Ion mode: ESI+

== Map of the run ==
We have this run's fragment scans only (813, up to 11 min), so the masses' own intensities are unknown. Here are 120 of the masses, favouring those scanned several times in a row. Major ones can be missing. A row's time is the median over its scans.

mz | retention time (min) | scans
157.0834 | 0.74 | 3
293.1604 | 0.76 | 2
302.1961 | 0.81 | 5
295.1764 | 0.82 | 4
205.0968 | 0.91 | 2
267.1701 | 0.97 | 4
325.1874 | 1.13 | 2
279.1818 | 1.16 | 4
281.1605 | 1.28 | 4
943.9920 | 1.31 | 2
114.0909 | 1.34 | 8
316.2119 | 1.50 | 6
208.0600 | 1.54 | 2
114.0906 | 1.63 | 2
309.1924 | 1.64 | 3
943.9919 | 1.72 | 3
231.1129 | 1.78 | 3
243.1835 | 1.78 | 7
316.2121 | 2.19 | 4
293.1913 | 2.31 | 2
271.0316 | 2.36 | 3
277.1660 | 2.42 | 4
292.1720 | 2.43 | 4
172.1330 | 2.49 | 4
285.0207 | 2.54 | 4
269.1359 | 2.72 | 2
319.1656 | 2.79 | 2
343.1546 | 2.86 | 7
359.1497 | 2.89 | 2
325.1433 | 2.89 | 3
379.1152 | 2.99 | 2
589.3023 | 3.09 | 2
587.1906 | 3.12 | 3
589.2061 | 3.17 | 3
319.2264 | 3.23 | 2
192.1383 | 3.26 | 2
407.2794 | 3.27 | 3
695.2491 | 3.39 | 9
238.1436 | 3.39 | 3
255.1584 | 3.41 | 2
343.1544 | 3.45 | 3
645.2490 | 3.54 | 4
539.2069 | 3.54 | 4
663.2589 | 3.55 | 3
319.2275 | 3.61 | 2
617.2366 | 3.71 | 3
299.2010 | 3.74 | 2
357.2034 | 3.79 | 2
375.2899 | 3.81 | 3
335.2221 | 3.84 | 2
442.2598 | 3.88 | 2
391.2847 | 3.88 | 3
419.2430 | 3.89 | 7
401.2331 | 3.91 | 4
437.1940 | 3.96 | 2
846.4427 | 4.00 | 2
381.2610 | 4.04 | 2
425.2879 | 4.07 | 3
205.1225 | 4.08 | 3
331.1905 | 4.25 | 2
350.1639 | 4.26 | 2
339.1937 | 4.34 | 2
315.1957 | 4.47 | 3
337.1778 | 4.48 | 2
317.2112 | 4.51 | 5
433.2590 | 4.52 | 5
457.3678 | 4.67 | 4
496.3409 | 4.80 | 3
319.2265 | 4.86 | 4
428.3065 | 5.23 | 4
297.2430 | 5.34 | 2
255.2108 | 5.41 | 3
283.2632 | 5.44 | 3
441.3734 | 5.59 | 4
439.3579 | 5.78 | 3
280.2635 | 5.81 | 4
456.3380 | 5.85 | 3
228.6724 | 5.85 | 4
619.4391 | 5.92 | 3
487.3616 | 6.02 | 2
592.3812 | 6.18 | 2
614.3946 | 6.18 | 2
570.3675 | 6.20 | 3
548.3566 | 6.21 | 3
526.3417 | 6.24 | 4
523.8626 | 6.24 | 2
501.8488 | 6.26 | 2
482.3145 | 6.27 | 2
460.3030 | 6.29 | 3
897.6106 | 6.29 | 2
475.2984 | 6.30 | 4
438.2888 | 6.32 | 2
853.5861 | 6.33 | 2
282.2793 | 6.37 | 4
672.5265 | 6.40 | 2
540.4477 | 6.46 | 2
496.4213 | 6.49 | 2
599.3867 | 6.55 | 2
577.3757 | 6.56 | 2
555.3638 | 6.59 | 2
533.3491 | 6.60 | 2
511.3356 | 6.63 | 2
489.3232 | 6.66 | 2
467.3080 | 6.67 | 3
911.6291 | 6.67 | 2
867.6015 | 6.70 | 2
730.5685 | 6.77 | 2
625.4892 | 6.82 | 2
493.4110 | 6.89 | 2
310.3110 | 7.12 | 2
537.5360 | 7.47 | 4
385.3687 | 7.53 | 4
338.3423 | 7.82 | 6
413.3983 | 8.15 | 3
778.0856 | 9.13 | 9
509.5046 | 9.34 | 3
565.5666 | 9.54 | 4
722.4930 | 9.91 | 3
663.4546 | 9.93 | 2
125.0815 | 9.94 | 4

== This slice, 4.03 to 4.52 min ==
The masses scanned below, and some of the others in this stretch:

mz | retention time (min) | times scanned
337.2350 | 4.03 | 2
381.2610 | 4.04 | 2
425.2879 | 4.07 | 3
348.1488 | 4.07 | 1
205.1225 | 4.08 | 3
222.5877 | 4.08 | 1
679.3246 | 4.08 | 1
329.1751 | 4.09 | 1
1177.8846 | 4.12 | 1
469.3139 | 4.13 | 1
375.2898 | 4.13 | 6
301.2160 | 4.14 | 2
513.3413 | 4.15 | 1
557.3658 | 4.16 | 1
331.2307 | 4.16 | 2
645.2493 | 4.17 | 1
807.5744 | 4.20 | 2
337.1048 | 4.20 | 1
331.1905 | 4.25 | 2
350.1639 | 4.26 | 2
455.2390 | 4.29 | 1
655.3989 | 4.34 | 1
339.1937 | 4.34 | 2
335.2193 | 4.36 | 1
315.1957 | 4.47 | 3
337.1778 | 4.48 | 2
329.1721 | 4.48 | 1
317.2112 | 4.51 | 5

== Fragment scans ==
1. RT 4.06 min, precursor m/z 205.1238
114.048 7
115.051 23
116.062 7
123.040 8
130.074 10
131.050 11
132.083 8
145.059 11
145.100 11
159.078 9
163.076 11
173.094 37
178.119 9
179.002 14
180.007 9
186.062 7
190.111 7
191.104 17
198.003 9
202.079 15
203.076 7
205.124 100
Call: Losses from the precursor: C3H6 to 163.076. Formula: undetermined. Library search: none.

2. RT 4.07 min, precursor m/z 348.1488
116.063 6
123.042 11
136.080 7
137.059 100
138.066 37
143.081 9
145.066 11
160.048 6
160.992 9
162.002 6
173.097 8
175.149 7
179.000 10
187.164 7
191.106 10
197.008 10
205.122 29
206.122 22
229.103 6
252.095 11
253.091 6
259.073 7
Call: By mass alone: 143.081 C6H11N2O2+, 138.066 C6H8N3O+. Formula: undetermined. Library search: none.

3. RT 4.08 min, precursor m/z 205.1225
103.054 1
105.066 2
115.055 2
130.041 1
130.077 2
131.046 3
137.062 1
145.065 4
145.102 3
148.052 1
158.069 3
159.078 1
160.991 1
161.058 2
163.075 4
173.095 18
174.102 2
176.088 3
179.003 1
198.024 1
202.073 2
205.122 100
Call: Losses from the precursor: CH4O to 173.095, C3H6 to 163.075, C2H4O2 to 145.102. The ion is C13H17O2+. This scan alone may not settle the call. Confidence 0.93.

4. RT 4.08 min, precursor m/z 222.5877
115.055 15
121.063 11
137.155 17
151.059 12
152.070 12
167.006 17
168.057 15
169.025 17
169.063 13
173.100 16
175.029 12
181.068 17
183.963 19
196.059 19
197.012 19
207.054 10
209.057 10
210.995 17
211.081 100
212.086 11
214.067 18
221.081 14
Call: Formula: undetermined. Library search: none.

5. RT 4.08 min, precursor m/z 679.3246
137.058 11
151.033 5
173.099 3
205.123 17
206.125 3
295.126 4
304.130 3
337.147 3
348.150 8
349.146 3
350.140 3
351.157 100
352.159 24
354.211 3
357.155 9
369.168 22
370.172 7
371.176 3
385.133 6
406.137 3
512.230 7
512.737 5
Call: Assigned product ions: 369.168 C20H26NaO5+, 357.155 C17H25O8+, 351.157 C20H24NaO4+, 205.123 C13H17O2+. Best ion formula, uncertain: C40H48NaO8+. Confidence 0.80.

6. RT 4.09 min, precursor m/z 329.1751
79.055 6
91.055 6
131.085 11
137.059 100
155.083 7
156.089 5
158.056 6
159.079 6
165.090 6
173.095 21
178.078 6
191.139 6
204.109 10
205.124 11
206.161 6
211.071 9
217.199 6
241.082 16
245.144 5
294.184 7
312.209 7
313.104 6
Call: C20H25O4+; most likely C20H24O4 as [M+H]+. No structure assigned. Confidence 0.90.
Structure candidates for C20H24O4 [M+H]+, most likely first:
- Guaiacin, COc1cc(C2c3cc(O)c(OC)cc3CC(C)C2C)ccc1O (21%)
- something else (79%)

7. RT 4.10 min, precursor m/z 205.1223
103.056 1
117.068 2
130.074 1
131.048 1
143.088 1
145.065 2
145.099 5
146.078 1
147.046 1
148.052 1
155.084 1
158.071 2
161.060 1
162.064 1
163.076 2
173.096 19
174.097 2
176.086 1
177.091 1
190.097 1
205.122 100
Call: Losses from the precursor: CH4O to 173.096, C3H6 to 163.076. The ion is C13H17O2+. This scan alone may not settle the call. Confidence 0.97.

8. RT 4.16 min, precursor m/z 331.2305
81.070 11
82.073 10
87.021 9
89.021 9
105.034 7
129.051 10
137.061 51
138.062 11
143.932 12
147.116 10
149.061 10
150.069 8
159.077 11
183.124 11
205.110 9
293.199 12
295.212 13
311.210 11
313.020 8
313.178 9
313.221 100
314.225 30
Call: Losses from the precursor: H2O to 313.221. By mass alone: 81.070 C6H9+. Formula: undetermined. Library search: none.

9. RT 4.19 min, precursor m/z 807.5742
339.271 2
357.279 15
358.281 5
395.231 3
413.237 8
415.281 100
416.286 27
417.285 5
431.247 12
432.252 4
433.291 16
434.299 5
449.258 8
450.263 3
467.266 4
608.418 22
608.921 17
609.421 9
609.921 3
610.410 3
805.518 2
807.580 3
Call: The ion is C48H80NaO8+. This scan alone may not settle the call. Confidence 0.95.

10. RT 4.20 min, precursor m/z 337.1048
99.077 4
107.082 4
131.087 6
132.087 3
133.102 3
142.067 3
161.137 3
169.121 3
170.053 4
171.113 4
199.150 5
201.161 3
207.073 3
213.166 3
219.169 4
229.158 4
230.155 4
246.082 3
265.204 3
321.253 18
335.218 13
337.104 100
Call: The ion is C18H18NaO5+. Another ion of the same compound would help confirm this.

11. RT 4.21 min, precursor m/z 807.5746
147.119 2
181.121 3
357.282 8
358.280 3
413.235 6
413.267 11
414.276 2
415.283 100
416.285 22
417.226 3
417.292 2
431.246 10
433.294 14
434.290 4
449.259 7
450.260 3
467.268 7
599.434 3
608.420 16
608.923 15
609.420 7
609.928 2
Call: The ion is C48H80NaO8+. This scan alone may not settle the call. Confidence 0.95.

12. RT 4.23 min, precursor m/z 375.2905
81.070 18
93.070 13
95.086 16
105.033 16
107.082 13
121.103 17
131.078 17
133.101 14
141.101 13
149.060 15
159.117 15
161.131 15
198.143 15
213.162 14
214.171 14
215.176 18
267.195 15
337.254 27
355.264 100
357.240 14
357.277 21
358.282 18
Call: Fragments: 357.277 C24H37O2+, 105.033 C7H5O+, 81.070 C6H9+. Best ion formula, uncertain: C24H39O3+.

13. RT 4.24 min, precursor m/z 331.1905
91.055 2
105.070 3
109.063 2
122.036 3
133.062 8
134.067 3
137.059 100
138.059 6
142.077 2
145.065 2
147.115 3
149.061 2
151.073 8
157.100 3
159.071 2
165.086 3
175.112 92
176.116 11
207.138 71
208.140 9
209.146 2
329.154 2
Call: Tentatively dihydroguaiaretic acid, COc1cc(CC(C)C(C)Cc2ccc(O)c(OC)c2)ccc1O (C20H26O4, [M+H]+). Confidence 0.69. Likely class: Dibenzylbutane lignans.
Structure candidates for C20H26O4 [M+H]+, most likely first:
- dihydroguaiaretic acid, COc1cc(CC(C)C(C)Cc2ccc(O)c(OC)c2)ccc1O (69%)
- something else (31%)

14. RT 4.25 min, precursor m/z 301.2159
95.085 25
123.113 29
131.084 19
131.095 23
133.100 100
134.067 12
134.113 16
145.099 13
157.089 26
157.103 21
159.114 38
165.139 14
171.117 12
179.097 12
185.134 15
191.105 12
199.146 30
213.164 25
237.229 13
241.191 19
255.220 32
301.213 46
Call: The ion is C20H29O2+. Some main peaks are unassigned, so the spectrum may be mixed.

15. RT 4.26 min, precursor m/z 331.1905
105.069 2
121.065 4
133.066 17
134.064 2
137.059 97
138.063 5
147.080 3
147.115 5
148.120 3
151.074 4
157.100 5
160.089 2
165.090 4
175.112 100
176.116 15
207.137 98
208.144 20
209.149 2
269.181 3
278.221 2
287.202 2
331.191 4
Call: Tentatively dihydroguaiaretic acid, COc1cc(CC(C)C(C)Cc2ccc(O)c(OC)c2)ccc1O (C20H26O4, [M+H]+). Confidence 0.68. Likely class: Dibenzylbutane lignans.
Structure candidates for C20H26O4 [M+H]+, most likely first:
- dihydroguaiaretic acid, COc1cc(CC(C)C(C)Cc2ccc(O)c(OC)c2)ccc1O (68%)
- something else (32%)

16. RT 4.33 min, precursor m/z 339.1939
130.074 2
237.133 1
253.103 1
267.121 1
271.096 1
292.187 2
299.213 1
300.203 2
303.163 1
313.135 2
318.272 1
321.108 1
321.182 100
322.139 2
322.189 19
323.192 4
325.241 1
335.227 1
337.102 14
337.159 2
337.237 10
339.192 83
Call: The ion is C20H28NaO3+. Confidence 0.95.
Structure candidates for C20H28O3 [M+Na]+, most likely first:
- CC(C)(O)c1ccc2c(c1)CCC1C(C)(C(=O)O)CCCC21C (26%)
- CC(C)c1ccc2c(c1)C(O)CC1C(C)(C(=O)O)CCCC21C (15%)
- something else (59%)

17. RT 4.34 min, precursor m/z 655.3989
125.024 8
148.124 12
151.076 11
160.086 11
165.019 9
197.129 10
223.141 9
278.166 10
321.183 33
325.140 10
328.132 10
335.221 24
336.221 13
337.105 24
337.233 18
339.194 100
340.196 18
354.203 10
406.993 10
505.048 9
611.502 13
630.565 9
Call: By mass alone: 160.086 C9H10N3+, 151.076 C9H11O2+, 125.024 C6H5O3+. Formula: undetermined. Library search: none.

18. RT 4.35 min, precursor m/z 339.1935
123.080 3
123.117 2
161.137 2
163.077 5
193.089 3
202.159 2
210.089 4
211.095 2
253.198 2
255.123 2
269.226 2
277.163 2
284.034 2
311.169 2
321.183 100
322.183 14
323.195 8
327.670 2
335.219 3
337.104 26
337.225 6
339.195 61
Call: Losses from the precursor: H2O to 321.183. Best ion formula, uncertain: C20H28NaO3+. Confidence 0.66.
Structure candidates for C20H28O3 [M+Na]+, most likely first:
- CC(C)(O)c1ccc2c(c1)CCC1C(C)(C(=O)O)CCCC21C (28%)
- CC(C)c1ccc2c(c1)C(O)CC1C(C)(C(=O)O)CCCC21C (6%)
- something else (66%)

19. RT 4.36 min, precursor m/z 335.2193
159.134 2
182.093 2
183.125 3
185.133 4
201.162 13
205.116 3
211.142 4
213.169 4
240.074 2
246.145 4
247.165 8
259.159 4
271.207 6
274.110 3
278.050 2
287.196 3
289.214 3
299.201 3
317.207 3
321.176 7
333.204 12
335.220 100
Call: Losses from the precursor: CH2O2 to 289.214. Best ion formula, uncertain: C18H32NaO4+.

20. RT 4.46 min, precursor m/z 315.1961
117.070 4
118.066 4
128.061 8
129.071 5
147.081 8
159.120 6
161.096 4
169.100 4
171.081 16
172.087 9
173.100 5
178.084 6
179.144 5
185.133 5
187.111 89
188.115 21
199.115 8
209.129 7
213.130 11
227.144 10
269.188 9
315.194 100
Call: Assigned product ions: 187.111 C13H15O+, 171.081 C12H11O+. Likely CC(C)c1ccc2c(c1)C(=O)CC1C(C)(C(=O)O)CCCC21C or a close isomer (C20H26O3, [M+H]+). Confidence 0.74. Likely class: Prenol lipids.
Structure candidates for C20H26O3 [M+H]+, most likely first:
- CC(C)c1ccc2c(c1)C(=O)CC1C(C)(C(=O)O)CCCC21C (45%)
- CC(C)c1ccc2c(c1)C(=O)C(O)C1C(C)(C=O)CCCC21C (5%)
- CCc1c(C)ccc2c1C(=O)CC1C(C)(C(=O)O)CCCC21C (4%)
- something else (46%)

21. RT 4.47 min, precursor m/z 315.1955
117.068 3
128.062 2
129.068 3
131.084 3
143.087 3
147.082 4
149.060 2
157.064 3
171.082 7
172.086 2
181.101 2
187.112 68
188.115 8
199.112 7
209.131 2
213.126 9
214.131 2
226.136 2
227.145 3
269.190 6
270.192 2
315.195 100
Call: 1,4a-dimethyl-9-oxo-7-propan-2-yl-3,4,10,10a-tetrahydro-2H-phenanthrene-1-carboxylic acid, C20H26O3, [M+H]+, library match (level 2). SMILES CC(C)c1ccc2c(c1)C(=O)CC1C(C)(C(=O)O)CCCC21C. Class: Lipids and lipid-like molecules > Prenol lipids.

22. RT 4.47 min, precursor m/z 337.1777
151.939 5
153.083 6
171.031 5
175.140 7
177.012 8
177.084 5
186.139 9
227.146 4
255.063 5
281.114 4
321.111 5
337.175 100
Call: Elutes with scan 20, and together they fit one molecule, C20H26O3, as [M+H]+ there and [M+Na]+ here. So this ion is probably C20H26NaO3+.

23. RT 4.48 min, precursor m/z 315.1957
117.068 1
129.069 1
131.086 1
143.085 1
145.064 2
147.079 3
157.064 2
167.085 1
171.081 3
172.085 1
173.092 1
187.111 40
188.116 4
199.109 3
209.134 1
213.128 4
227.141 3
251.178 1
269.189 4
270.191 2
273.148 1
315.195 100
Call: Level 2: 1,4a-dimethyl-9-oxo-7-propan-2-yl-3,4,10,10a-tetrahydro-2H-phenanthrene-1-carboxylic acid | C20H26O3 | [M+H]+ | C12CC(=O)c3cc(C(C)C)ccc3C1(C)CCCC2(C)C(=O)O No standard was run, so an isomer is possible. Class: Lipids and lipid-like molecules / Prenol lipids.

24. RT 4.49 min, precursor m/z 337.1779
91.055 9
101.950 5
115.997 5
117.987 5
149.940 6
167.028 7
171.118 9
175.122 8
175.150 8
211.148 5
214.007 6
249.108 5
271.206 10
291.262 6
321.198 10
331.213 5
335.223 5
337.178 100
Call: Elutes with scan 20, and together they fit one molecule, C20H26O3, as [M+H]+ there and [M+Na]+ here. So this ion is probably C20H26NaO3+.

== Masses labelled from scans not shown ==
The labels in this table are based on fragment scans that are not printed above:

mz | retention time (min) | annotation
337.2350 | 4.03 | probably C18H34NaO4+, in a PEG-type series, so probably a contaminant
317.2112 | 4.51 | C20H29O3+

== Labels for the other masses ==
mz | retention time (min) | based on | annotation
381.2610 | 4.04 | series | probably a PEG-type polymer or detergent, one of a series with steps of C2H4O
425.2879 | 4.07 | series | probably a PEG-type polymer or detergent, one of a series with steps of C2H4O
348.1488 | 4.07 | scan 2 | unknown
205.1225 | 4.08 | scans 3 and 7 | probably C13H17O2+
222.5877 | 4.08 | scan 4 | unknown
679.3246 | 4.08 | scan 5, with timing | probably [2M+Na]+ of the molecule that gives 329.1751 (C20H24O4)
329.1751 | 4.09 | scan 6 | probably C20H24O4 [M+H]+
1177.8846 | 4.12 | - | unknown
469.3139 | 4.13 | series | probably a PEG-type polymer or detergent, one of a series with steps of C2H4O
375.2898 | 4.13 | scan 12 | tentatively C24H39O3+
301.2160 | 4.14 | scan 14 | probably C20H29O2+ (the spectrum may be mixed)
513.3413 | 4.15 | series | probably a PEG-type polymer or detergent, one of a series with steps of C2H4O
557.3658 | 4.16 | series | probably a PEG-type polymer or detergent, one of a series with steps of C2H4O
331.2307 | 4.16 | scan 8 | unknown
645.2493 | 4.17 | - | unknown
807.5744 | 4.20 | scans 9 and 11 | probably C48H80NaO8+
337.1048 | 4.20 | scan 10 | probably C18H18NaO5+
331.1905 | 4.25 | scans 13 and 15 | tentatively dihydroguaiaretic acid, C20H26O4 [M+H]+
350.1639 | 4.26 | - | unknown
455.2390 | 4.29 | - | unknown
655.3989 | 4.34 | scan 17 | unknown
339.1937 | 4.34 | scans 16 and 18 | C20H28NaO3+
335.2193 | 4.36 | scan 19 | tentatively C18H32NaO4+
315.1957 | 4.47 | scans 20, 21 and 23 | likely CC(C)c1ccc2c(c1)C(=O)CC1C(C)(C(=O)O)CCCC21C or an isomer, C20H26O3 [M+H]+
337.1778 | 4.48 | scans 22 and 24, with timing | probably [M+Na]+ of the molecule that gives 315.1957 (likely CC(C)c1ccc2c(c1)C(=O)CC1C(C)(C(=O)O)CCCC21C or an isomer)
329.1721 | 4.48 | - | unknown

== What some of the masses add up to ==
- At 4.09 min, 2 masses probably come from one molecule, C20H24O4: 329.1751 [M+H]+ and 679.3246 [2M+Na]+.
- At 4.47 min, 2 masses probably come from one molecule, likely CC(C)c1ccc2c(c1)C(=O)CC1C(C)(C(=O)O)CCCC21C or an isomer (C20H26O3): 315.1957 [M+H]+ and 337.1778 [M+Na]+.